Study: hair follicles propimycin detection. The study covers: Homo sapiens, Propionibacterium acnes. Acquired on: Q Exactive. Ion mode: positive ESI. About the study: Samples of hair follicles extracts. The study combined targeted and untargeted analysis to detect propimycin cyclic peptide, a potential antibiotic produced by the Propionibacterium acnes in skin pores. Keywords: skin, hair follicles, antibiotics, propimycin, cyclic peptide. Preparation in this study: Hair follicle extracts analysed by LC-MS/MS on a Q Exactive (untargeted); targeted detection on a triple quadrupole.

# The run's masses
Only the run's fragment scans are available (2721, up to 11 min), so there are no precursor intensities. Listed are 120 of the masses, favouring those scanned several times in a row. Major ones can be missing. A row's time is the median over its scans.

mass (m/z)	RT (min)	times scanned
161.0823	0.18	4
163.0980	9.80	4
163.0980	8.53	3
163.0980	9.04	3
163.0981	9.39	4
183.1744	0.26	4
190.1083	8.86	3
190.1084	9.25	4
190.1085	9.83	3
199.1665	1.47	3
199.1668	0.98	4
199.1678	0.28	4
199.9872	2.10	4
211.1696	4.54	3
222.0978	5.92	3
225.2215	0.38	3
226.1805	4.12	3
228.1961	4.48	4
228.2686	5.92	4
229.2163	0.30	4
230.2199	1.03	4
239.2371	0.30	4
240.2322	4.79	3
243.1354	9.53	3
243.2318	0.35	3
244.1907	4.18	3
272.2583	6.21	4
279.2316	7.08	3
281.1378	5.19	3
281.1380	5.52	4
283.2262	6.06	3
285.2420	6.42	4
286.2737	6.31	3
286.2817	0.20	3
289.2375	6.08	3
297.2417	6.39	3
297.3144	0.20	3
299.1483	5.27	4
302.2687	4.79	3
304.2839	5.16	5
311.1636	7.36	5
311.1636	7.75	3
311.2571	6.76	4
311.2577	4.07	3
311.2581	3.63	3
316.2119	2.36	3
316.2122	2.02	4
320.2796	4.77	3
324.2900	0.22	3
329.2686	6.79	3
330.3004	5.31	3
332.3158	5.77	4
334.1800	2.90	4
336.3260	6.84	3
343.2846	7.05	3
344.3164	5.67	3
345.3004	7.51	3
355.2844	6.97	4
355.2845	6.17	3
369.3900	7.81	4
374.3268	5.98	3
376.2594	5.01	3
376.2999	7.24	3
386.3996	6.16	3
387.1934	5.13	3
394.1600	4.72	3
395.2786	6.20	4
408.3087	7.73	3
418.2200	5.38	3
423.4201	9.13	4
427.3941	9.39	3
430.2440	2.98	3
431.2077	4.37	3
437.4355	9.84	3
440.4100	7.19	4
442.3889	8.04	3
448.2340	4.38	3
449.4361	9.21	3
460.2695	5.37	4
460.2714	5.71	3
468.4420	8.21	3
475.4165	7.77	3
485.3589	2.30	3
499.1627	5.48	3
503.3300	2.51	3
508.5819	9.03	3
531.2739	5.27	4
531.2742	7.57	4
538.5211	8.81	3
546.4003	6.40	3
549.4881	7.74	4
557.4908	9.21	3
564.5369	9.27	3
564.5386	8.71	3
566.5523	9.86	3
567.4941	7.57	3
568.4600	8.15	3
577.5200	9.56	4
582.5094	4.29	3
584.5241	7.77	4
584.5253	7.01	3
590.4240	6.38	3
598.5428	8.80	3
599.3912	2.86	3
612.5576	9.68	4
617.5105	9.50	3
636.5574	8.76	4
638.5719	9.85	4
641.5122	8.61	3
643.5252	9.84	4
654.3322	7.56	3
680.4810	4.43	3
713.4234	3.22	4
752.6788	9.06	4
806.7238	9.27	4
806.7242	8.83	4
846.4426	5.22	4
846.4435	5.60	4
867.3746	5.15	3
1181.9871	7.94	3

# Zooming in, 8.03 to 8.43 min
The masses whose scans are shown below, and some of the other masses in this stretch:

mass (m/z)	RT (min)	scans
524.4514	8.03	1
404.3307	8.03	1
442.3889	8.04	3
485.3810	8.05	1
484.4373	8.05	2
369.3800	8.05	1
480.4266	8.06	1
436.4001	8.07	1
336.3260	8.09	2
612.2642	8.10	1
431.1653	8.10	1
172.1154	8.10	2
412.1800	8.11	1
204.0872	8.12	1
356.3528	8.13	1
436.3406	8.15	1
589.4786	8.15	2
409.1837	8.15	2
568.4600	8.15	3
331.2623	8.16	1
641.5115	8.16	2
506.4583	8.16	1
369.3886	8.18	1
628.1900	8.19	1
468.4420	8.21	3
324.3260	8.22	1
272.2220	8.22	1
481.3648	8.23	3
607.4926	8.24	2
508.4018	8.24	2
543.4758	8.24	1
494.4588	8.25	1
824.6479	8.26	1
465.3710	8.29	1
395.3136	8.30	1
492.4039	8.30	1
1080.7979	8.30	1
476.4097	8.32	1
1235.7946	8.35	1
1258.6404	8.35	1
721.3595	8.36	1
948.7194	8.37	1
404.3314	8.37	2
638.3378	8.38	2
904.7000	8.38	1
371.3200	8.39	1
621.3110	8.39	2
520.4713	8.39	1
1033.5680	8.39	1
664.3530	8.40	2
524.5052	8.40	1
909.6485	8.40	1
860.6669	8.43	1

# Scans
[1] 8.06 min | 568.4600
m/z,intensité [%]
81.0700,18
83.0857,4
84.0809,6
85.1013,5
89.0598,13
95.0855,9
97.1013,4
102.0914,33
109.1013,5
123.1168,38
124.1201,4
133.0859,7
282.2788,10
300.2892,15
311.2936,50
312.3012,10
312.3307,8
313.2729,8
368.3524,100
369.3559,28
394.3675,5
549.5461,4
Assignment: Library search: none. Tentative formulas, best first: C33H62NO6+, score 0.33. By mass alone: 95.0855 C7H11+, 89.0598 C4H9O2+, 85.1013 C6H13+, 84.0809 C5H10N+, 81.0700 C6H9+.

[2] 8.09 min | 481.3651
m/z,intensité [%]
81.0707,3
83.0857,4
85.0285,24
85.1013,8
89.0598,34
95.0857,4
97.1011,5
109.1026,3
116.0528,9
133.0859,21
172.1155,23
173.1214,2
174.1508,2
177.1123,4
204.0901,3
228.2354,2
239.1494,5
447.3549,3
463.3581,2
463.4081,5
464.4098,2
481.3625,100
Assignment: Tentative composition C30H50NaO3+. This ion alone may not settle the call. Confidence 0.64.
Peaks:
481.3625: C30H50NaO3+ (precursor)
97.1011: C7H13+
95.0857: C7H11+
85.1013: C6H13+
85.0285: C4H5O2+
83.0857: C6H11+
81.0707: C6H9+

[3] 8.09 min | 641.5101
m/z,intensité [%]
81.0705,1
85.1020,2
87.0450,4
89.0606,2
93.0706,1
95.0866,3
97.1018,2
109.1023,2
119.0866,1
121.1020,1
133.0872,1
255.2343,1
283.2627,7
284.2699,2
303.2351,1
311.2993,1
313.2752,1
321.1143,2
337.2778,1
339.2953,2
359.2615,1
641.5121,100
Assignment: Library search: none. No formula scored well. By mass alone: 97.1018 C7H13+, 93.0706 C7H9+, 89.0606 C4H9O2+, 87.0450 C4H7O2+, 85.1020 C6H13+, 81.0705 C6H9+. Often a marker: 89.0606 (polyethylene glycol unit); isomers are possible.

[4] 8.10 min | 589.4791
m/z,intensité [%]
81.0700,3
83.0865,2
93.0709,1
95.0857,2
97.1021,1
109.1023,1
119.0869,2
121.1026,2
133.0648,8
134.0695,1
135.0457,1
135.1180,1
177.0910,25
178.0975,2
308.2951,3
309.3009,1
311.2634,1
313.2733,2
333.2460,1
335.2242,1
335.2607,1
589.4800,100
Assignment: Ion C35H66NaO5+, likely [M+Na]+ of C35H66O5; structure open. Confidence 0.88. Class: Glycerolipids. A better scan would help confirm this.
Peaks:
589.4800: C35H66NaO5+ (precursor)
313.2733: C19H37O3+
177.0910: C11H13O2+
133.0648: C9H9O+
97.1021: C7H13+
95.0857: C7H11+
93.0709: C7H9+
83.0865: C6H11+
81.0700: C6H9+

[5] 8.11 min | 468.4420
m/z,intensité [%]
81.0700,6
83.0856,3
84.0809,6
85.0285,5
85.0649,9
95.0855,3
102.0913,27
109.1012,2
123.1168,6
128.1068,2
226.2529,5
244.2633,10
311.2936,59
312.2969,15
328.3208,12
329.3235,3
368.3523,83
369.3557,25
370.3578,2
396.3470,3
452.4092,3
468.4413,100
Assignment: Tentatively CCCCCCCCCCCCCCCCCC(=O)OCCN1C(C)(C)CC(O)CC1(C)C or a related isomer (C29H57NO3, [M+H]+). Confidence 0.61. Class: Fatty Acyls.
Peaks:
468.4413: C29H58NO3+ (precursor)
368.3523: C23H46NO2+ (loss of C6H12O)
328.3208: C20H42NO2+ (loss of C9H16O)
311.2936: C20H39O2+ (loss of C9H19NO)
244.2633: C15H34NO+
226.2529: C15H32N+
102.0913: C5H12NO+
85.0649: C5H9O+
85.0285: C4H5O2+
84.0809: C5H10N+
81.0700: C6H9+

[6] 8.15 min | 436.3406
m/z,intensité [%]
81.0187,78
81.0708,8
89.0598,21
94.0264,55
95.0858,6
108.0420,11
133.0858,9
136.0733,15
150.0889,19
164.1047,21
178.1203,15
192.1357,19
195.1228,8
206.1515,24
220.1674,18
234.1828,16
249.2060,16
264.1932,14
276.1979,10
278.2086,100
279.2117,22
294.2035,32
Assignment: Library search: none. No formula scored well. By mass alone: 95.0858 C7H11+, 89.0598 C4H9O2+. Often a marker: 89.0598 (polyethylene glycol unit); isomers are possible.

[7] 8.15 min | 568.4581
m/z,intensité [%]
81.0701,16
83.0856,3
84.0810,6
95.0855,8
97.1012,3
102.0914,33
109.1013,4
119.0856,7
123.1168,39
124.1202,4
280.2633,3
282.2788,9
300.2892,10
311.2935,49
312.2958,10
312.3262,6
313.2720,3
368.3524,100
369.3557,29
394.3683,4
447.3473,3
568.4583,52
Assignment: Ion C33H62NO6+, likely [M+H]+ of C33H61NO6; structure open. Confidence 0.93. Class: Fatty Acyls.
Peaks:
568.4583: C33H62NO6+ (precursor)
394.3683: C25H48NO2+ (loss of C8H14O4)
368.3524: C23H46NO2+
312.3262: C20H42NO+
311.2935: C20H39O2+
300.2892: C18H38NO2+
282.2788: C18H36NO+
119.0856: C9H11+
109.1013: C8H13+
102.0914: C5H12NO+
95.0855: C7H11+
84.0810: C5H10N+
81.0701: C6H9+
Chance of each structure for C33H61NO6 [M+H]+:
CCCCCCCCCCCCCCCCCC(=O)OCCN1C(C)(C)CC(OC(=O)CCC(=O)O)CC1(C)C (in silico) 22%
something else 78%

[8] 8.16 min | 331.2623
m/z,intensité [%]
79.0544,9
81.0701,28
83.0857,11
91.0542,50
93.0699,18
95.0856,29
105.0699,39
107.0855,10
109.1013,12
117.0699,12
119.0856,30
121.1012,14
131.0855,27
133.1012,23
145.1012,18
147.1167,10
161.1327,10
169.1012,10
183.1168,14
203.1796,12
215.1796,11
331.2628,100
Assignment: Ion C22H35O2+, likely [M+H]+ of C22H34O2; structure open. Confidence 0.81. Class: Fatty Acyls.
Peaks:
331.2628: C22H35O2+ (precursor)
215.1796: C16H23+ (loss of C6H12O2)
203.1796: C15H23+ (loss of C7H12O2)
169.1012: C13H13+
161.1327: C12H17+ (loss of C10H18O2)
147.1167: C11H15+ (loss of C11H20O2)
145.1012: C11H13+ (loss of C11H22O2)
133.1012: C10H13+ (loss of C12H22O2)
131.0855: C10H11+
119.0856: C9H11+
117.0699: C9H9+
109.1013: C8H13+
107.0855: C8H11+
105.0699: C8H9+
95.0856: C7H11+
93.0699: C7H9+
91.0542: C7H7+
83.0857: C6H11+
81.0701: C6H9+
79.0544: C6H7+

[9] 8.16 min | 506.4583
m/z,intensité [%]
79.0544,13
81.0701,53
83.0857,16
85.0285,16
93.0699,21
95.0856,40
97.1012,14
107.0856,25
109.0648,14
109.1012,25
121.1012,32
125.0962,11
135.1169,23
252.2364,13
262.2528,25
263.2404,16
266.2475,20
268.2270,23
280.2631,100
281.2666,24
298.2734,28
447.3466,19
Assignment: Tentative composition C32H60NO3+. Confidence 0.53.
Peaks:
298.2734: C18H36NO2+
280.2631: C18H34NO+
268.2270: C16H30NO2+
266.2475: C17H32NO+
262.2528: C18H32N+
125.0962: C8H13O+
109.1012: C8H13+
109.0648: C7H9O+
107.0856: C8H11+
97.1012: C7H13+
95.0856: C7H11+
93.0699: C7H9+
85.0285: C4H5O2+
83.0857: C6H11+
81.0701: C6H9+
79.0544: C6H7+

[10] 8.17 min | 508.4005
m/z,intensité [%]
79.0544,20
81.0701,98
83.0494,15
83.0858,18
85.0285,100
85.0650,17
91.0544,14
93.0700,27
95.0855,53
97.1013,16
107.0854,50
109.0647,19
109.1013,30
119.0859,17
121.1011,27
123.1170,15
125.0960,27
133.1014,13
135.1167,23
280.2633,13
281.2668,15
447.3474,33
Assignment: Ion C30H54NO5+, likely [M+NH4]+ of C30H50O5; structure open. Confidence 0.70. Class: Prenol lipids.
Peaks:
447.3474: C28H47O4+ (loss of C2H7NO)
280.2633: C18H34NO+
133.1014: C10H13+
125.0960: C8H13O+
119.0859: C9H11+
109.1013: C8H13+
109.0647: C7H9O+
107.0854: C8H11+
97.1013: C7H13+
95.0855: C7H11+
93.0700: C7H9+
91.0544: C7H7+
85.0650: C5H9O+
85.0285: C4H5O2+
83.0858: C6H11+
83.0494: C5H7O+
81.0701: C6H9+
79.0544: C6H7+

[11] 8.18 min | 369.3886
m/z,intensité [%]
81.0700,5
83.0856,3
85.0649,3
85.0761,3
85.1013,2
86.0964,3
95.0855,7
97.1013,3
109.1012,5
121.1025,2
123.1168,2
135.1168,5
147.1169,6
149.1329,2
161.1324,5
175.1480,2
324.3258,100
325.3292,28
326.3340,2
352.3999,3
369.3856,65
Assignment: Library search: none. No formula scored well. By mass alone: 147.1169 C11H15+, 109.1012 C8H13+, 95.0855 C7H11+.

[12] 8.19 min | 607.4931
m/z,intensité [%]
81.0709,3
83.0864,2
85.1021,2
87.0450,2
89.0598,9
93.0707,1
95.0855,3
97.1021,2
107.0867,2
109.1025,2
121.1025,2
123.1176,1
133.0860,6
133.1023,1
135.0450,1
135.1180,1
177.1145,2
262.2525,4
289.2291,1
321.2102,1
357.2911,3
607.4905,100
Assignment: Tentative composition C37H67O6+. Confidence 0.73. Class: Fatty Acyls.
Peaks:
607.4905: C37H67O6+ (precursor)
135.0450: C8H7O2+
97.1021: C7H13+
95.0855: C7H11+
93.0707: C7H9+
87.0450: C4H7O2+
85.1021: C6H13+
83.0864: C6H11+
81.0709: C6H9+
Chance of each structure for C37H66O6 [M+H]+:
Membranacin, CCCCCCCCCCC(O)C1CCC(C2CCC(C(O)CCCCCCCCCCCCC3=CC(C)OC3=O)O2)O1 7%
CCCCC=CCCCCCCCC(O)C1CCC(CCCC(O)C(O)CCCCCCCCCC2=CC(C)OC2=O)O1 3%
something else 90%

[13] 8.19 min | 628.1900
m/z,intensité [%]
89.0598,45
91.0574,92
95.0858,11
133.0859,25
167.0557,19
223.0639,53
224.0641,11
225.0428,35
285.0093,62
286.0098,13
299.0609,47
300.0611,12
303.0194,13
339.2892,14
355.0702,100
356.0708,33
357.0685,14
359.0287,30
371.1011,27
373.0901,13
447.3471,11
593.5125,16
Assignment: Likely siloxane background ion. Confidence 0.95.

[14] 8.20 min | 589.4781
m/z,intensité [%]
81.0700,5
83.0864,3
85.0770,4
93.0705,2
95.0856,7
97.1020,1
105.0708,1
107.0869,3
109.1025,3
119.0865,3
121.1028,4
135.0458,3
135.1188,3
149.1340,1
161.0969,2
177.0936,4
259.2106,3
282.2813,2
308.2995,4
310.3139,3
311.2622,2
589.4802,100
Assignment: Tentative composition C35H66NaO5+. A better scan would help confirm this.

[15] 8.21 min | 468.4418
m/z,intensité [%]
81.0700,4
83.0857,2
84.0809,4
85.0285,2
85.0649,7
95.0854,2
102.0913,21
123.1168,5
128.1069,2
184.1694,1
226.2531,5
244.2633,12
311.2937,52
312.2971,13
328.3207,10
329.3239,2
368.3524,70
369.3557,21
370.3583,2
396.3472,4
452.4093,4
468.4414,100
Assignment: Tentatively CCCCCCCCCCCCCCCCCC(=O)OCCN1C(C)(C)CC(O)CC1(C)C or a related isomer (C29H57NO3, [M+H]+). Confidence 0.61. Class: Fatty Acyls.
Peaks:
468.4414: C29H58NO3+ (precursor)
452.4093: C28H54NO3+ (loss of CH4)
396.3472: C24H46NO3+ (loss of C5H12)
368.3524: C23H46NO2+ (loss of C6H12O)
328.3207: C20H42NO2+ (loss of C9H16O)
311.2937: C20H39O2+ (loss of C9H19NO)
244.2633: C15H34NO+
226.2531: C15H32N+
102.0913: C5H12NO+
85.0649: C5H9O+
84.0809: C5H10N+
81.0700: C6H9+

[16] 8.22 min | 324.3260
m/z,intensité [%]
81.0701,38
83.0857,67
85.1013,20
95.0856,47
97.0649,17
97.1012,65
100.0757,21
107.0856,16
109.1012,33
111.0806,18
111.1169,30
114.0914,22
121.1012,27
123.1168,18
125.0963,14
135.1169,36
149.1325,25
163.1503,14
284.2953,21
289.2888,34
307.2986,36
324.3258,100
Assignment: The ion is C21H42NO+. Confidence 1.00.
Peaks:
324.3258: C21H42NO+ (precursor)
307.2986: C21H39O+ (loss of NH3)
289.2888: C21H37+ (loss of H2O + NH3)
284.2953: C18H38NO+ (loss of C3H4)
125.0963: C8H13O+ (loss of C13H29N)
114.0914: C6H12NO+
111.1169: C8H15+
111.0806: C7H11O+
109.1012: C8H13+
107.0856: C8H11+
100.0757: C5H10NO+
97.1012: C7H13+
97.0649: C6H9O+
95.0856: C7H11+
85.1013: C6H13+
83.0857: C6H11+
81.0701: C6H9+

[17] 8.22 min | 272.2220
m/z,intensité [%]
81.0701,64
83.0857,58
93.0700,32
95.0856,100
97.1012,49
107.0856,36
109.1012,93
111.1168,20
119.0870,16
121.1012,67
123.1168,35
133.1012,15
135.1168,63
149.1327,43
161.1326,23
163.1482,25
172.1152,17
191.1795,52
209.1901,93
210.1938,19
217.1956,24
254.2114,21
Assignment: The ion is C15H30NO3+. Confidence 1.00.
Peaks:
254.2114: C15H28NO2+ (loss of H2O)
209.1901: C14H25O+ (loss of CH5NO2)
191.1795: C14H23+
163.1482: C12H19+
161.1326: C12H17+
133.1012: C10H13+
111.1168: C8H15+ (loss of C7H15NO3)
109.1012: C8H13+ (loss of C7H17NO3)
107.0856: C8H11+
97.1012: C7H13+ (loss of C8H17NO3)
95.0856: C7H11+ (loss of C8H19NO3)
93.0700: C7H9+
83.0857: C6H11+ (loss of C9H19NO3)
81.0701: C6H9+ (loss of C9H21NO3)

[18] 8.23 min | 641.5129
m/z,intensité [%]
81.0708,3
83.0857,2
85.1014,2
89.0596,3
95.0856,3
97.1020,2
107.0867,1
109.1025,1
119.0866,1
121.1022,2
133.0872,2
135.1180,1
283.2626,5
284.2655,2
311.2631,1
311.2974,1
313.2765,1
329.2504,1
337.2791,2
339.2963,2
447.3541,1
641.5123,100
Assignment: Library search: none. No formula scored well. By mass alone: 97.1020 C7H13+, 95.0856 C7H11+, 89.0596 C4H9O2+, 85.1014 C6H13+, 83.0857 C6H11+, 81.0708 C6H9+. Often a marker: 89.0596 (polyethylene glycol unit); isomers are possible.

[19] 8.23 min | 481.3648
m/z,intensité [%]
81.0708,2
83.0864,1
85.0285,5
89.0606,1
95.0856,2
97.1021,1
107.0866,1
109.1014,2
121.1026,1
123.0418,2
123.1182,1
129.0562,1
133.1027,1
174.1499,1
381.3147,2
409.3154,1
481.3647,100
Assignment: Tentative composition C30H50NaO3+. Confidence 0.69.
Peaks:
481.3647: C30H50NaO3+ (precursor)
123.0418: C5H8NaO2+
109.1014: C8H13+
97.1021: C7H13+
95.0856: C7H11+
85.0285: C4H5O2+
83.0864: C6H11+
81.0708: C6H9+

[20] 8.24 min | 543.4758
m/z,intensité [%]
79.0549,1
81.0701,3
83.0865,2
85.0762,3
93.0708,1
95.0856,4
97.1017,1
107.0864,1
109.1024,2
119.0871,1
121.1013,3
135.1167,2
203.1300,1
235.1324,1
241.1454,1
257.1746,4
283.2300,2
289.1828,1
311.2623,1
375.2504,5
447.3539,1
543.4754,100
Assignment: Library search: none. No formula scored well. By mass alone: 107.0864 C8H11+, 97.1017 C7H13+, 95.0856 C7H11+, 85.0762 C4H9N2+, 81.0701 C6H9+, 79.0549 C6H7+.

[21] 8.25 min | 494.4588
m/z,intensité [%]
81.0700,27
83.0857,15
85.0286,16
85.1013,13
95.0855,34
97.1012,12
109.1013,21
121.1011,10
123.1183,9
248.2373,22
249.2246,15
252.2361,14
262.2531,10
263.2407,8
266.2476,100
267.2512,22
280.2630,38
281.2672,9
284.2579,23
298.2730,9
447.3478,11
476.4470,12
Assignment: Ion C31H60NO3+, likely [M+H-H2O]+ of C31H61NO4; structure open. Confidence 0.77.
Peaks:
476.4470: C31H58NO2+ (loss of H2O)
298.2730: C18H36NO2+ (loss of C13H24O)
284.2579: C17H34NO2+
280.2630: C18H34NO+
266.2476: C17H32NO+
262.2531: C18H32N+
248.2373: C17H30N+
109.1013: C8H13+
97.1012: C7H13+
95.0855: C7H11+
85.1013: C6H13+
85.0286: C4H5O2+
83.0857: C6H11+
81.0700: C6H9+

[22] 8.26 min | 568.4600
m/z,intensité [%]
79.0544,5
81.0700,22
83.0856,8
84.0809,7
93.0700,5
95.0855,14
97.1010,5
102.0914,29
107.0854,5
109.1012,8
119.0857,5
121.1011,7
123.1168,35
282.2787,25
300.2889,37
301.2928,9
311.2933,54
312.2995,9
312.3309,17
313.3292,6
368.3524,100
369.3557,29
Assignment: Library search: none. Tentative formulas, best first: C33H62NO6+, score 0.13. By mass alone: 119.0857 C9H11+, 109.1012 C8H13+, 107.0854 C8H11+, 97.1010 C7H13+, 95.0855 C7H11+, 93.0700 C7H9+, 84.0809 C5H10N+, 83.0856 C6H11+, 81.0700 C6H9+, 79.0544 C6H7+.

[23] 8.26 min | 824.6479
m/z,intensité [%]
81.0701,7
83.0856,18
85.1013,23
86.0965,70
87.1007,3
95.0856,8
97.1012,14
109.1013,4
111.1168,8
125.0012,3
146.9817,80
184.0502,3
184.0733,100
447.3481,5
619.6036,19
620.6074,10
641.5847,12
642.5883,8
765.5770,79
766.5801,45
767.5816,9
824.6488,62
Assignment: Tentative composition C46H92NNaO7P+. This ion alone may not settle the call. Confidence 0.73.
Peaks:
824.6488: C46H92NNaO7P+ (precursor)
765.5770: C43H83NaO7P+ (loss of C3H9N)
447.3481: C28H47O4+
146.9817: C2H5NaO4P+
111.1168: C8H15+
109.1013: C8H13+
97.1012: C7H13+
95.0856: C7H11+
86.0965: C5H12N+
85.1013: C6H13+
83.0856: C6H11+
81.0701: C6H9+

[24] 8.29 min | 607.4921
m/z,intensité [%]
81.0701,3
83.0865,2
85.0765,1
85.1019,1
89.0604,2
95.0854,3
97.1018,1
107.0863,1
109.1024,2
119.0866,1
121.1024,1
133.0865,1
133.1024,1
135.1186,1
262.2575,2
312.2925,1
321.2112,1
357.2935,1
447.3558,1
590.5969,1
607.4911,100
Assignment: Tentative composition C37H67O6+.

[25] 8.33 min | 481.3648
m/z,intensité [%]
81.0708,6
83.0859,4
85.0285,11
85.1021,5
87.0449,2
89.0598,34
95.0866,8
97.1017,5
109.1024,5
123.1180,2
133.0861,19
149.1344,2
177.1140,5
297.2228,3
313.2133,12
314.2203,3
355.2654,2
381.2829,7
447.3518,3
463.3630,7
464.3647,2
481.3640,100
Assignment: Ion C30H50NaO3+, likely [M+Na]+ of C30H50O3; structure open. This ion alone may not settle the call. Confidence 0.85.
Peaks:
481.3640: C30H50NaO3+ (precursor)
313.2133: C19H30NaO2+ (loss of C11H20O)
297.2228: C21H29O+
97.1017: C7H13+
87.0449: C4H7O2+
85.1021: C6H13+
85.0285: C4H5O2+
83.0859: C6H11+
81.0708: C6H9+

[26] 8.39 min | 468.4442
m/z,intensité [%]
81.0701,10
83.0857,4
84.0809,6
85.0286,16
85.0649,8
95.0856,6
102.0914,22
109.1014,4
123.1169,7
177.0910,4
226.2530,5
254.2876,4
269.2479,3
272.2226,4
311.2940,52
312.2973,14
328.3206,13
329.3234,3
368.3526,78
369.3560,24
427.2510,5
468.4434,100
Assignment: Tentatively CCCCCCCCCCCCCCCCCC(=O)OCCN1C(C)(C)CC(O)CC1(C)C or a related isomer (C29H57NO3, [M+H]+). Confidence 0.59. Class: Fatty Acyls.
Peaks:
468.4434: C29H58NO3+ (precursor)
368.3526: C23H46NO2+ (loss of C6H12O)
328.3206: C20H42NO2+ (loss of C9H16O)
311.2940: C20H39O2+ (loss of C9H19NO)
272.2226: C15H30NO3+ (loss of C14H28)
269.2479: C17H33O2+ (loss of C12H25NO)
226.2530: C15H32N+
109.1014: C8H13+
102.0914: C5H12NO+
95.0856: C7H11+
85.0649: C5H9O+
85.0286: C4H5O2+
84.0809: C5H10N+
83.0857: C6H11+
81.0701: C6H9+

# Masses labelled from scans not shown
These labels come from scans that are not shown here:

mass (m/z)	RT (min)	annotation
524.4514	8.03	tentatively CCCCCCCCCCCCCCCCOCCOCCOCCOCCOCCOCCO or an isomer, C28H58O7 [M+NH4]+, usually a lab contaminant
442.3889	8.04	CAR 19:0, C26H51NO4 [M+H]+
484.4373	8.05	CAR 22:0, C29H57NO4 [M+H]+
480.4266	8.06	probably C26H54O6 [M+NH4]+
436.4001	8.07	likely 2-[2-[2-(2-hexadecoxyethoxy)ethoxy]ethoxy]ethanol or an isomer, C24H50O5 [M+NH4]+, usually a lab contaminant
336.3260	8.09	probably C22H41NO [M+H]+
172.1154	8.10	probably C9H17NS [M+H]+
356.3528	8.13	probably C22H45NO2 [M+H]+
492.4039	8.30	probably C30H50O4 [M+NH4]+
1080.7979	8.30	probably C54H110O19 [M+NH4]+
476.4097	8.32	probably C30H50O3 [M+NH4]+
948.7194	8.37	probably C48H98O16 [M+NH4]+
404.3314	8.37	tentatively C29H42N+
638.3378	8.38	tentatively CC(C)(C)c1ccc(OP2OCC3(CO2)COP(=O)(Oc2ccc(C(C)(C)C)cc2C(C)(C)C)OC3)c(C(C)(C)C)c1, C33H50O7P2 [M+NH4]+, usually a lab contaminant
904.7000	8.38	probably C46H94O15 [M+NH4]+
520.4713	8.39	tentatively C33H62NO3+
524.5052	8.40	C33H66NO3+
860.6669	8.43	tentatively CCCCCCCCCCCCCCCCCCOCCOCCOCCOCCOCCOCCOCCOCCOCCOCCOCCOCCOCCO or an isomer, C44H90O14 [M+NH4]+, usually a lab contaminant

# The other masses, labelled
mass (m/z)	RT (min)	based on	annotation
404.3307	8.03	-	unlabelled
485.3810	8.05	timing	probably [M+Na]+ of the molecule that gives 480.4266 (C26H54O6)
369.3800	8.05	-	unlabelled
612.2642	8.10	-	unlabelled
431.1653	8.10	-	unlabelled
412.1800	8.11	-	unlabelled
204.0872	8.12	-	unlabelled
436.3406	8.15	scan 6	unlabelled
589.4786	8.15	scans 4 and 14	probably C35H66O5 [M+Na]+
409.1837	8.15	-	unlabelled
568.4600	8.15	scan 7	probably C33H61NO6 [M+H]+
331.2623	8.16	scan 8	probably C22H34O2 [M+H]+
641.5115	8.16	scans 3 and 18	unlabelled
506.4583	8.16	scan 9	tentatively C32H60NO3+
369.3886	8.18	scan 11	unlabelled
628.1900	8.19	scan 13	probably a siloxane background ion
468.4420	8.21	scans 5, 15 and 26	tentatively CCCCCCCCCCCCCCCCCC(=O)OCCN1C(C)(C)CC(O)CC1(C)C or an isomer, C29H57NO3 [M+H]+, usually a lab contaminant
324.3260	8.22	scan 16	C21H42NO+
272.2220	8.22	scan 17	C15H30NO3+
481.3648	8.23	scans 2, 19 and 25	probably C30H50O3 [M+Na]+
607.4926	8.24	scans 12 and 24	tentatively C37H67O6+
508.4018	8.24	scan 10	probably C30H50O5 [M+NH4]+
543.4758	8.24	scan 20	unlabelled
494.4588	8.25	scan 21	probably C31H61NO4 [M+H-H2O]+
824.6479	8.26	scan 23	tentatively C46H92NNaO7P+
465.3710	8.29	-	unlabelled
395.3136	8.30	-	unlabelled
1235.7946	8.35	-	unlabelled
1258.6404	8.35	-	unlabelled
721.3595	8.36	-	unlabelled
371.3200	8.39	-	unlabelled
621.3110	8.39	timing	probably [M+H]+ of the molecule that gives 638.3378 (C33H50O7P2), usually a lab contaminant
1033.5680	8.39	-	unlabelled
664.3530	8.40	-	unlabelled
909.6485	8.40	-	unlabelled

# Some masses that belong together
- At 8.06 min, 2 masses probably come from one molecule, C26H54O6: 480.4266 [M+NH4]+ and 485.3810 [M+Na]+.
- At 8.38 min, 2 masses probably come from one molecule, tentatively CC(C)(C)c1ccc(OP2OCC3(CO2)COP(=O)(Oc2ccc(C(C)(C)C)cc2C(C)(C)C)OC3)c(C(C)(C)C)c1 (C33H50O7P2), usually a lab contaminant: 638.3378 [M+NH4]+ and 621.3110 [M+H]+.